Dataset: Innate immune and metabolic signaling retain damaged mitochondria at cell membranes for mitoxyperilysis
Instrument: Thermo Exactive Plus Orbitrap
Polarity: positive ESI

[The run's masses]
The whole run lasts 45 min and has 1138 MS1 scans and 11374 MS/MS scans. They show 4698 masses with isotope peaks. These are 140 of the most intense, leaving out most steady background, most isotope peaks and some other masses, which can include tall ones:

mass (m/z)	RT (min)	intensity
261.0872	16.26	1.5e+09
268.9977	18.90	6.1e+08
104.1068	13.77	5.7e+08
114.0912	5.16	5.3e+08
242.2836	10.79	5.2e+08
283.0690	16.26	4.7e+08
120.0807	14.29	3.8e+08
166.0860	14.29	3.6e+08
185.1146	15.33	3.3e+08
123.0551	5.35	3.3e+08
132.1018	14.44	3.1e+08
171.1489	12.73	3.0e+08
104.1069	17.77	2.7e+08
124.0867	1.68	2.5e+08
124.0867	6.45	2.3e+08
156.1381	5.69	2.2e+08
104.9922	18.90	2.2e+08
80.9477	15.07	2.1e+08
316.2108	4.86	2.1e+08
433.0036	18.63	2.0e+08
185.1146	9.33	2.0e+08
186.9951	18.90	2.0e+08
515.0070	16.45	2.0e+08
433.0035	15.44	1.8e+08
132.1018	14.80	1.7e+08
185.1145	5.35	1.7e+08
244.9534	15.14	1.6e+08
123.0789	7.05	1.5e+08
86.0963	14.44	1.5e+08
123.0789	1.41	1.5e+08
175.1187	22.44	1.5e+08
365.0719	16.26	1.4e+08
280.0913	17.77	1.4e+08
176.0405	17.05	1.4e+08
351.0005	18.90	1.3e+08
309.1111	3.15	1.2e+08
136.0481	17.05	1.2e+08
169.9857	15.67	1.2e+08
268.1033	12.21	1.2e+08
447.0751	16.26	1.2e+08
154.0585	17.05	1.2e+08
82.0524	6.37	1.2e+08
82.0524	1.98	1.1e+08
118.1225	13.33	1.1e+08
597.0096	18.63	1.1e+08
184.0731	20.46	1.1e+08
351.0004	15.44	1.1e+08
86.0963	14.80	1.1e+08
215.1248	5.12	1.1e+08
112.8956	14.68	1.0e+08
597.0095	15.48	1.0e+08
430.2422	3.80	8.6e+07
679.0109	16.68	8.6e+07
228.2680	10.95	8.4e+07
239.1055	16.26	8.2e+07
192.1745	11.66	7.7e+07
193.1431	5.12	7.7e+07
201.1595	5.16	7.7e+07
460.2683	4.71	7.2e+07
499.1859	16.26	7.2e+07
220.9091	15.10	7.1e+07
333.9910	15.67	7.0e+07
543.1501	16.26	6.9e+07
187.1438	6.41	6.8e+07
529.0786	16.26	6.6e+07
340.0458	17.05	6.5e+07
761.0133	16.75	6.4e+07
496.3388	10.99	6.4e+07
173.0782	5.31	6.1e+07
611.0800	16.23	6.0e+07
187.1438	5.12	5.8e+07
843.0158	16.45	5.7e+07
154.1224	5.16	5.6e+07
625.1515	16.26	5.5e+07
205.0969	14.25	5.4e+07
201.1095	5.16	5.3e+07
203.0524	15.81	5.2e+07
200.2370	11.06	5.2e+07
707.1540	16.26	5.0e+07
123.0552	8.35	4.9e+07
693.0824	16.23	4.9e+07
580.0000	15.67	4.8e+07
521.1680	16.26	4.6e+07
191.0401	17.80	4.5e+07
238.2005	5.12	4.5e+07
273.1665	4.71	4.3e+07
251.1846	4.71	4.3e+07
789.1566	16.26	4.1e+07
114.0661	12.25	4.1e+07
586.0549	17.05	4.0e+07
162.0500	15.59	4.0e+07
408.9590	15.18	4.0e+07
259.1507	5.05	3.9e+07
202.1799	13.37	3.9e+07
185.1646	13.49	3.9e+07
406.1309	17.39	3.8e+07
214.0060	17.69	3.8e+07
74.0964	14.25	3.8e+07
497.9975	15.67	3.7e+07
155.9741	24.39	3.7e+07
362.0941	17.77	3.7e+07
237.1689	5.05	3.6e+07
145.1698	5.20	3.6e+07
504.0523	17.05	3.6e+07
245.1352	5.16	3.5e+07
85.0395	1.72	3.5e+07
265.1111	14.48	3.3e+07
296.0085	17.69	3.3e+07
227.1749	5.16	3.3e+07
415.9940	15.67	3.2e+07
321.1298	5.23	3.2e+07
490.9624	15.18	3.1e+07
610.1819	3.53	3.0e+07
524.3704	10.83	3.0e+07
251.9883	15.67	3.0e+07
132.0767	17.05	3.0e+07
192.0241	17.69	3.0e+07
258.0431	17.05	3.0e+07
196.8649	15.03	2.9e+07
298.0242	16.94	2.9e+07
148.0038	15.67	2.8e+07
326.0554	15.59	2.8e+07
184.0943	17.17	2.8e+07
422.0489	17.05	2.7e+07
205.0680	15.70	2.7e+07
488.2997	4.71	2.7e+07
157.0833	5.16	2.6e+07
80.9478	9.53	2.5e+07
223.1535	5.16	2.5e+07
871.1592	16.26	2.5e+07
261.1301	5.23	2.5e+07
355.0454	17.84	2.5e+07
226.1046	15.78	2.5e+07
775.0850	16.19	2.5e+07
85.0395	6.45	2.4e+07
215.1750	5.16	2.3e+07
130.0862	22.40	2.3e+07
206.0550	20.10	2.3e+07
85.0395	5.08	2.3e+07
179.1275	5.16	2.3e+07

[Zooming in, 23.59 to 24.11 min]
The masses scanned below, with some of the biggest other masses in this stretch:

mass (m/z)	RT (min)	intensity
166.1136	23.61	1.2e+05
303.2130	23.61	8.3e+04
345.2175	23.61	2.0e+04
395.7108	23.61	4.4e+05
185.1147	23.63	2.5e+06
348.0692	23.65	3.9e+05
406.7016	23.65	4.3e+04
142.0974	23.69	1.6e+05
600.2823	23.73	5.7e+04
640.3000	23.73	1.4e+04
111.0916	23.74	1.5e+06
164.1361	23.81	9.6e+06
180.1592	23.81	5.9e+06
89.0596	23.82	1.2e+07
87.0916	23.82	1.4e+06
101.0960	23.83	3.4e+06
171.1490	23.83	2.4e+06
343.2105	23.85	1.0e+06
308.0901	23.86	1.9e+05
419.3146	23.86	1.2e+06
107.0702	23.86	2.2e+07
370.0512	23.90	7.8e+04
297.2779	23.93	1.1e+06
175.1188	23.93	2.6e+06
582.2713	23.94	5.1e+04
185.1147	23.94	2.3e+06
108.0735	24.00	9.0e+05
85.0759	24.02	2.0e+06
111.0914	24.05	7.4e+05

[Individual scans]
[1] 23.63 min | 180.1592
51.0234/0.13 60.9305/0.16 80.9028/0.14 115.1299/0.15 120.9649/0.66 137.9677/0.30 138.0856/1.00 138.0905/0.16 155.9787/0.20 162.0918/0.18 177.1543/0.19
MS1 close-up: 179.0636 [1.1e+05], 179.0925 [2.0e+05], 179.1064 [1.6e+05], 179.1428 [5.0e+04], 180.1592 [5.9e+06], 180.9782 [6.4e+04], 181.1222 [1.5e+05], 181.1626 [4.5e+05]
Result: Likely inorganic or metal-containing ion. A better scan would help confirm this. Confidence 0.78.

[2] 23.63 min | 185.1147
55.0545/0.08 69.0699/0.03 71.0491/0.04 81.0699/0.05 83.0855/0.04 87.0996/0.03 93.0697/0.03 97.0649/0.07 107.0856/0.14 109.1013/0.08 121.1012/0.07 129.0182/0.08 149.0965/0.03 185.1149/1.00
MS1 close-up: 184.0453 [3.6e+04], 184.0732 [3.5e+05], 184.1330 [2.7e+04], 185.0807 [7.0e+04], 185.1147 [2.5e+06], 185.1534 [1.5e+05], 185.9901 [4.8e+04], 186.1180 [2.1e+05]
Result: No annotation.

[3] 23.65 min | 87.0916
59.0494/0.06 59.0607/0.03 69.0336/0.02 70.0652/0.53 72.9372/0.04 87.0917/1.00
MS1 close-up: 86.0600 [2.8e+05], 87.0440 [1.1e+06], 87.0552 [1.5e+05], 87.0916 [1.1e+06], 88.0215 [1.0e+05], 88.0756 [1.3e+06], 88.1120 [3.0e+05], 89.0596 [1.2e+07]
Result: Peaks explained: 70.0652 C4H8N+, 59.0607 C2H7N2+. C4H11N2+; most likely C4H10N2 as [M+H]+. No structure assigned. Confidence 0.85. The spectrum may be mixed.

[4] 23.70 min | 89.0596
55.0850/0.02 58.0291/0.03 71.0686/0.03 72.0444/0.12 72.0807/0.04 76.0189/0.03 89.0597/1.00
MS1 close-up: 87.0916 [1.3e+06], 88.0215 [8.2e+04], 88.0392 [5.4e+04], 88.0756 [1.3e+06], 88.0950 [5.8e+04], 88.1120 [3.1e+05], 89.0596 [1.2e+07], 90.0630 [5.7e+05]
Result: Best ion formula, uncertain: C4H9O2+. Another ion of the same compound would help confirm this.

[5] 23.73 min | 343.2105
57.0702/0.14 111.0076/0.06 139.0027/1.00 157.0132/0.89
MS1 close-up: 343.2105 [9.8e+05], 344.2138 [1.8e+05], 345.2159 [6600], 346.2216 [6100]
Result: Fragment formulas: 157.0132 C6H5O5+, 111.0076 C5H3O3+, 57.0702 C4H9+. [M+H]+ of C18H30O6; a weak lead is tributyl (Z)-prop-1-ene-1,2,3-tricarboxylate, CCCCOC(=O)C=C(CC(=O)OCCCC)C(=O)OCCCC or something close to it. Confidence 0.53. Class: Carboxylic acids and derivatives.

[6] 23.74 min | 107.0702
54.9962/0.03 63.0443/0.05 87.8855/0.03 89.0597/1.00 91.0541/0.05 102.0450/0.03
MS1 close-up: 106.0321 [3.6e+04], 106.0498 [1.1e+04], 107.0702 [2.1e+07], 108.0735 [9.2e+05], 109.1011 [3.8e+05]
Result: Likely Diethylene glycol, OCCOCCO (C4H10O3, [M+H]+). Confidence 0.71. Class: Organooxygen compounds.
Chance of each structure for C4H10O3 [M+H]+:
  Diethylene glycol, OCCOCCO (0.71)
  something else (0.29)

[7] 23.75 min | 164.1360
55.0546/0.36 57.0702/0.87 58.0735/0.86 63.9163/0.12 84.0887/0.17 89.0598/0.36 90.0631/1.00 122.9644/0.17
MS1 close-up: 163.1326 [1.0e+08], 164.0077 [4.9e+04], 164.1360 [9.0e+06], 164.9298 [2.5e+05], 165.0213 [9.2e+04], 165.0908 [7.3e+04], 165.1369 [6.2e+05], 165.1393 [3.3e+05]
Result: Not annotated.

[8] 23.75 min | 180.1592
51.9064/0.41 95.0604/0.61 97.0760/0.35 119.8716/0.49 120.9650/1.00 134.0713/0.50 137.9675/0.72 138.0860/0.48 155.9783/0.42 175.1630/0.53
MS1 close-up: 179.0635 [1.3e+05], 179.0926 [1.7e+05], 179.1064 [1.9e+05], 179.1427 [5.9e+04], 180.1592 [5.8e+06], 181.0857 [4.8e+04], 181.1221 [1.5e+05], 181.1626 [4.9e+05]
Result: Likely inorganic or metal-containing ion. A better scan would help confirm this. Confidence 0.78.

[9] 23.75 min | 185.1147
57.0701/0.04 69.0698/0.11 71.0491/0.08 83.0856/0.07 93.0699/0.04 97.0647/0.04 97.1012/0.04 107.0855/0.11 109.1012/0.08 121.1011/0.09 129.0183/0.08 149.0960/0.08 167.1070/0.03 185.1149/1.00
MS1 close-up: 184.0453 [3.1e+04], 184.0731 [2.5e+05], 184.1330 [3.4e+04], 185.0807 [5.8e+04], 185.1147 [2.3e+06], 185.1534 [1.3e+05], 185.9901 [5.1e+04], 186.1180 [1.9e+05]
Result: Low-mass fragments fit 57.0701 C4H9+.

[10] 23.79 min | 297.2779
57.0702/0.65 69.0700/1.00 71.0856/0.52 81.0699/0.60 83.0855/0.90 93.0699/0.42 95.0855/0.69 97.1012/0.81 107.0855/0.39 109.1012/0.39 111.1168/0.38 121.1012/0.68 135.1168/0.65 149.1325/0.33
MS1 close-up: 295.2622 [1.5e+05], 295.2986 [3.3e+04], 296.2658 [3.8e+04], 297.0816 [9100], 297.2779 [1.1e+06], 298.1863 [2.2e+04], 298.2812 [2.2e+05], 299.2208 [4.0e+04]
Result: Tentatively the lipid FA 18:1 methyl ester (C19H36O2, [M+H]+). Confidence 0.65.

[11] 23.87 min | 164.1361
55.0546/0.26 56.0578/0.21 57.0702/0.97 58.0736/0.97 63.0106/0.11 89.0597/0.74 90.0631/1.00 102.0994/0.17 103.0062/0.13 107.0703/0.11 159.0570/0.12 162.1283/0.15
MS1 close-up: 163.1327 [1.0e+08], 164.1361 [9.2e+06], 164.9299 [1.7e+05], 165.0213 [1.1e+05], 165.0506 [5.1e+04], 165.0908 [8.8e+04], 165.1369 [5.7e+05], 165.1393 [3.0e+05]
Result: No annotation.

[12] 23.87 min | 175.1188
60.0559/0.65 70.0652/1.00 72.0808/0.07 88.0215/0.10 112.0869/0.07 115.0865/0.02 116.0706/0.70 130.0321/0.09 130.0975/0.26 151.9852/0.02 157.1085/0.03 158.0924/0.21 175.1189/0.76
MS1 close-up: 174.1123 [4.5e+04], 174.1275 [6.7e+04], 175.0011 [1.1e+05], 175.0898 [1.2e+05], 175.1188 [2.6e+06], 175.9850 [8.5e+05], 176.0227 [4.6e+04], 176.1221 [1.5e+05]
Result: Arginine, C6H14N4O2, [M+H]+, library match (level 2). SMILES NC(=N)NCCCC(N)C(=O)O. Compound class: Carboxylic acids and derivatives.

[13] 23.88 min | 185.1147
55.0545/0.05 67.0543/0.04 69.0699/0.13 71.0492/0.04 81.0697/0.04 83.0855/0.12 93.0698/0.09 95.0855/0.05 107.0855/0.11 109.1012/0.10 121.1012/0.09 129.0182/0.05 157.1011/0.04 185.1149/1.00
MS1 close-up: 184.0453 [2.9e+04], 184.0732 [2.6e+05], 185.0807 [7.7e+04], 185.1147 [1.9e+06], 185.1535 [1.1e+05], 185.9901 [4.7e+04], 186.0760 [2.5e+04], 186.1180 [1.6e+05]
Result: Candidate ion formulas, none certain: C8H18NaO3+ 0.17.

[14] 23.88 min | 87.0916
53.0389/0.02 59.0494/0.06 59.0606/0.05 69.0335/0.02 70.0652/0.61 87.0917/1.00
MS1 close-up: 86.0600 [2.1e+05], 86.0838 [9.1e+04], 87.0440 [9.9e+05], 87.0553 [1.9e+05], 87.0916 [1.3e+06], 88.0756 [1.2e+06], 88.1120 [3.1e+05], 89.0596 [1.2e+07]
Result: C4H11N2+; most likely C4H10N2 as [M+H]+. No structure assigned. Confidence 0.86.

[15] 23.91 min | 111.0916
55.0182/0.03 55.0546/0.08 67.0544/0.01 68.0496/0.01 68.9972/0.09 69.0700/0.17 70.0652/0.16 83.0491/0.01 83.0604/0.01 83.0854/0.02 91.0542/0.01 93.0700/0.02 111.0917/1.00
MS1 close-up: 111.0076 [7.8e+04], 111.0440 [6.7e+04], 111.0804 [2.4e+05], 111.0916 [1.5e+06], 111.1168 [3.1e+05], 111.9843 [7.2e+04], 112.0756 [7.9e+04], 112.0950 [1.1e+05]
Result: Ion formula C6H11N2+; adduct and structure open. Confidence 0.97.

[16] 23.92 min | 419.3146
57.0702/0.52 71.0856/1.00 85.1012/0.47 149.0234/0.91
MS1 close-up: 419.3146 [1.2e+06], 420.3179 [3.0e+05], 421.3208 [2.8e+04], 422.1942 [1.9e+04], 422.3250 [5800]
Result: The ion is best explained as C26H43O4+.

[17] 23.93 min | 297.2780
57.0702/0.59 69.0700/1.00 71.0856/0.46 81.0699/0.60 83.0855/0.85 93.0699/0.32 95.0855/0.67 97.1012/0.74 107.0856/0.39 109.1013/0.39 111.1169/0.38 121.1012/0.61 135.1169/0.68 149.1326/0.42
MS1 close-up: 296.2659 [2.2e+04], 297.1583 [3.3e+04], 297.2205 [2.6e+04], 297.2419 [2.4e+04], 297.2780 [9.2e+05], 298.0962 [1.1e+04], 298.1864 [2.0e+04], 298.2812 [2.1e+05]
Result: Tentatively the lipid FA 18:1 methyl ester (C19H36O2, [M+H]+). Confidence 0.65.

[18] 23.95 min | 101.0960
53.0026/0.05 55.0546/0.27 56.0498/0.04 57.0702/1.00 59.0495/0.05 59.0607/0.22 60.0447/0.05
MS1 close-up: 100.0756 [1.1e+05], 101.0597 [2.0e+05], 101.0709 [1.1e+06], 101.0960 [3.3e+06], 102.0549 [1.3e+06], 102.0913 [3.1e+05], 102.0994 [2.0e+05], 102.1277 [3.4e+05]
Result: Assigned product ions: 59.0495 C3H7O+, 57.0702 C4H9+, 55.0546 C4H7+. C6H13O+; most likely C6H12O as [M+H]+. No structure assigned. Confidence 0.91. Class: Organooxygen compounds.
Chance of each structure:
  n-Butyl vinyl ether, C=COCCCC as [M+H]+ (0.16)
  2-Butoxyethanol, CCCCOCCO as [M+H-H2O]+ (0.04)
  1-ethenoxy-2-methylpropane, C=COCC(C)C as [M+H]+ (0.04)
  3-methylpentanal, CCC(C)CC=O as [M+H]+ (0.03)
  3,3-Dimethylbutyraldehyde, CC(C)(C)CC=O as [M+H]+ (0.03)
  something else (0.70)

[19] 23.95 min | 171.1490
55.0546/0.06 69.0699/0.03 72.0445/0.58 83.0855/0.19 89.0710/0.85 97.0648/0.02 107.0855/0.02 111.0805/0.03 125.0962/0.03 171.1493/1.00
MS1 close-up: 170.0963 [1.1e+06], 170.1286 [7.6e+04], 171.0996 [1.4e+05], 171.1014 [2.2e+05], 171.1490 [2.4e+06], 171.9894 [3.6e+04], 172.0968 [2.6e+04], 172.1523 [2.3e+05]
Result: C9H19N2O+; most likely C9H18N2O as [M+H]+. No structure assigned. Confidence 0.90.
Chance of each structure for C9H18N2O [M+H]+:
  3-Cyclohexyl-1,1-dimethylurea, CN(C)C(=O)NC1CCCCC1 (0.28)
  something else (0.72)

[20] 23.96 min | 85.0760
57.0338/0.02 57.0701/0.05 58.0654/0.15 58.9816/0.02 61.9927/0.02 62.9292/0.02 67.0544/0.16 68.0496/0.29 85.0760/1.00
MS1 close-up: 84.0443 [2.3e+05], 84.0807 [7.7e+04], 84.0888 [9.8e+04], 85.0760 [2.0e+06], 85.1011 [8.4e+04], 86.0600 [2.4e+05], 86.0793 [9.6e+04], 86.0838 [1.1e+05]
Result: C4H9N2+; most likely C4H8N2 as [M+H]+. No structure assigned. Confidence 0.95.
Chance of each structure for C4H8N2 [M+H]+:
  4-aminobutanenitrile, N#CCCCN (0.11)
  something else (0.89)

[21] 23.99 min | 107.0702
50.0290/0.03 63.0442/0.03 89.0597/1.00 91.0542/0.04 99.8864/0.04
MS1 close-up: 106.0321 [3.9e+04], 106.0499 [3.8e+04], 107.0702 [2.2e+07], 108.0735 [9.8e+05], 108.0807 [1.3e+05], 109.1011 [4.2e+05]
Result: Likely Diethylene glycol, OCCOCCO (C4H10O3, [M+H]+). Confidence 0.71. Class: Organooxygen compounds.
Chance of each structure for C4H10O3 [M+H]+:
  Diethylene glycol, OCCOCCO (0.71)
  something else (0.29)

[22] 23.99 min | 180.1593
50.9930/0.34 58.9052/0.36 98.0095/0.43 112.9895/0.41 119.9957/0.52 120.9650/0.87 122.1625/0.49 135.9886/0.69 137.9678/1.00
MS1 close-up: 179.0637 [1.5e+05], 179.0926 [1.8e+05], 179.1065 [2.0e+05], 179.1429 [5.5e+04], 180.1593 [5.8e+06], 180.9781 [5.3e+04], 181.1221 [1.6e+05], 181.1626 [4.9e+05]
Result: Likely inorganic or metal-containing ion. A better scan would help confirm this. Confidence 0.78.

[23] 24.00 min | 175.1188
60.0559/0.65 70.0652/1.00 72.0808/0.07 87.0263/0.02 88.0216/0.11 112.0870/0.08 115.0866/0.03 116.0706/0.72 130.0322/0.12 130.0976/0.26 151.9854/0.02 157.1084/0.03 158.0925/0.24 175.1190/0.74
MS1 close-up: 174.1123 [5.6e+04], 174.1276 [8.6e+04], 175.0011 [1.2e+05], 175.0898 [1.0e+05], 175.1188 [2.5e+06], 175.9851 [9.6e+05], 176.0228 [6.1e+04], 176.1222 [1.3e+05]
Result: Losses: H3N (ammonia) to 158.0925. [M+H]+, C6H14N4O2, N=C(N)NCCCC(N)C(=O)O, Arginine [level 2] Isomers are not excluded. Compound class: Organic acids and derivatives > Carboxylic acids and derivatives.

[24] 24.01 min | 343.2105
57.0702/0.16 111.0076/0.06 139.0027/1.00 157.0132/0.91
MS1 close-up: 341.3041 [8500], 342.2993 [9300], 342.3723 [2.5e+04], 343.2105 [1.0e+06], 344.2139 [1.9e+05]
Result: Fragment formulas: 157.0132 C6H5O5+, 57.0702 C4H9+. [M+H]+ of C18H30O6; a weak lead is tributyl (Z)-prop-1-ene-1,2,3-tricarboxylate, CCCCOC(=O)C=C(CC(=O)OCCCC)C(=O)OCCCC or something close to it. Confidence 0.53. Class: Carboxylic acids and derivatives.

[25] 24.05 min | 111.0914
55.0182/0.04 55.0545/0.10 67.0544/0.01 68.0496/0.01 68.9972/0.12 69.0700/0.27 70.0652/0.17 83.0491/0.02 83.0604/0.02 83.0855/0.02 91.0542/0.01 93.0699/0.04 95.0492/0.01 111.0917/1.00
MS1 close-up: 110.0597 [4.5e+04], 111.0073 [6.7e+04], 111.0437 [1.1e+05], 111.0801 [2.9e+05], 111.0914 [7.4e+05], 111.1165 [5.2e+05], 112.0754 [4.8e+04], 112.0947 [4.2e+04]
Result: Fragments: 70.0652 C4H8N+, 69.0700 C5H9+, 55.0545 C4H7+. Ion formula C6H11N2+; adduct and structure open. Confidence 0.97.

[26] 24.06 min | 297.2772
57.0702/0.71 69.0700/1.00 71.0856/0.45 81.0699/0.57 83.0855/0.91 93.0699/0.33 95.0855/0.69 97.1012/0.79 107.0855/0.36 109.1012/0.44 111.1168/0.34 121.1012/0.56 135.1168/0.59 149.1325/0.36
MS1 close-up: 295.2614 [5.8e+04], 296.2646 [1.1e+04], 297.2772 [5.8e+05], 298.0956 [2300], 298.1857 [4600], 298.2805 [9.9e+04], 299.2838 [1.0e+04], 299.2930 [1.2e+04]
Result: Tentatively the lipid FA 18:1 methyl ester (C19H36O2, [M+H]+). Confidence 0.65.

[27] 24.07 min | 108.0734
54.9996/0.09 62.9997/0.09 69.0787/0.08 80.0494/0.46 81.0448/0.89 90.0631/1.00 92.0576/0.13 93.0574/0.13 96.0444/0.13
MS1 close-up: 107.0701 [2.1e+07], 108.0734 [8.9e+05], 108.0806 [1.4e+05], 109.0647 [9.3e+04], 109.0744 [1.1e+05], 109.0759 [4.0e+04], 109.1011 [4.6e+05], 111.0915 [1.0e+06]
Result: Best ion formula, uncertain: C4H11O3+. The selected precursor is its M+1 isotope peak.

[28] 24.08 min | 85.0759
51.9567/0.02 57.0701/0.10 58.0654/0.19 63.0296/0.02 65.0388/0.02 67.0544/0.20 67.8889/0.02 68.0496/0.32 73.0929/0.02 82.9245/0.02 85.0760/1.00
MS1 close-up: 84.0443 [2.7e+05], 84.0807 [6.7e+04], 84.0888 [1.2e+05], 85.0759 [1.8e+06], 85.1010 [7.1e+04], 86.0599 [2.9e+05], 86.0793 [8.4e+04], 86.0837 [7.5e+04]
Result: C4H9N2+; most likely C4H8N2 as [M+H]+. No structure assigned. Confidence 0.94.
Chance of each structure for C4H8N2 [M+H]+:
  4-aminobutanenitrile, N#CCCCN (0.11)
  something else (0.89)

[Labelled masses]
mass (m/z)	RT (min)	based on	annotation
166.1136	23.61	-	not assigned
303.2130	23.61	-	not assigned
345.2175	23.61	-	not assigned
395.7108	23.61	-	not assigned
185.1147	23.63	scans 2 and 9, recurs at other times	not assigned (perhaps background, or a peak's tail)
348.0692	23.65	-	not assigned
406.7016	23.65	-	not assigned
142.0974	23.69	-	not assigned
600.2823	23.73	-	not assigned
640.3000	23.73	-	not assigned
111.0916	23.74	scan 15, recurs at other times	C6H11N2+ (perhaps background, or a peak's tail)
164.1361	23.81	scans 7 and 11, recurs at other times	not assigned (perhaps background, or a peak's tail)
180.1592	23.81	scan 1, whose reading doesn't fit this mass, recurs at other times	not assigned (perhaps background, or a peak's tail)
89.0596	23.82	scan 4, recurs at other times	tentatively C4H9O2+ (perhaps background, or a peak's tail)
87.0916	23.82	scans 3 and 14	probably C4H10N2 [M+H]+ (the spectrum may be mixed)
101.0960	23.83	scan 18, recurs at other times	probably C6H12O [M+H]+ (perhaps background, or a peak's tail)
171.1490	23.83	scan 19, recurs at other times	probably C9H18N2O [M+H]+ (perhaps background, or a peak's tail)
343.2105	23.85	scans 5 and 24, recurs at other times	tentatively tributyl (Z)-prop-1-ene-1,2,3-tricarboxylate or an isomer, C18H30O6 [M+H]+, usually a lab contaminant (perhaps background, or a peak's tail)
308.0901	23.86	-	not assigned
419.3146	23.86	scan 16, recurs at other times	C26H43O4+ (perhaps background, or a peak's tail)
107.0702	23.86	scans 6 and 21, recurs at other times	likely Diethylene glycol, C4H10O3 [M+H]+, usually a lab contaminant (perhaps background, or a peak's tail)
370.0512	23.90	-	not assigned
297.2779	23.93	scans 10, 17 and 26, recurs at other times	tentatively FA 18:1 methyl ester, C19H36O2 [M+H]+ (perhaps background, or a peak's tail)
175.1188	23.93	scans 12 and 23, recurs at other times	putatively Arginine, C6H14N4O2 [M+H]+ (perhaps background, or a peak's tail)
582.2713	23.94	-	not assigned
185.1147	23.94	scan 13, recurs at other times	not assigned (perhaps background, or a peak's tail)
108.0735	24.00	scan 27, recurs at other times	perhaps an isotope peak of C4H11O3+ (perhaps background, or a peak's tail)
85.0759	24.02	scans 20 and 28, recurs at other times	probably C4H8N2 [M+H]+ (perhaps background, or a peak's tail)
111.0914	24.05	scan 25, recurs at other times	C6H11N2+ (perhaps background, or a peak's tail)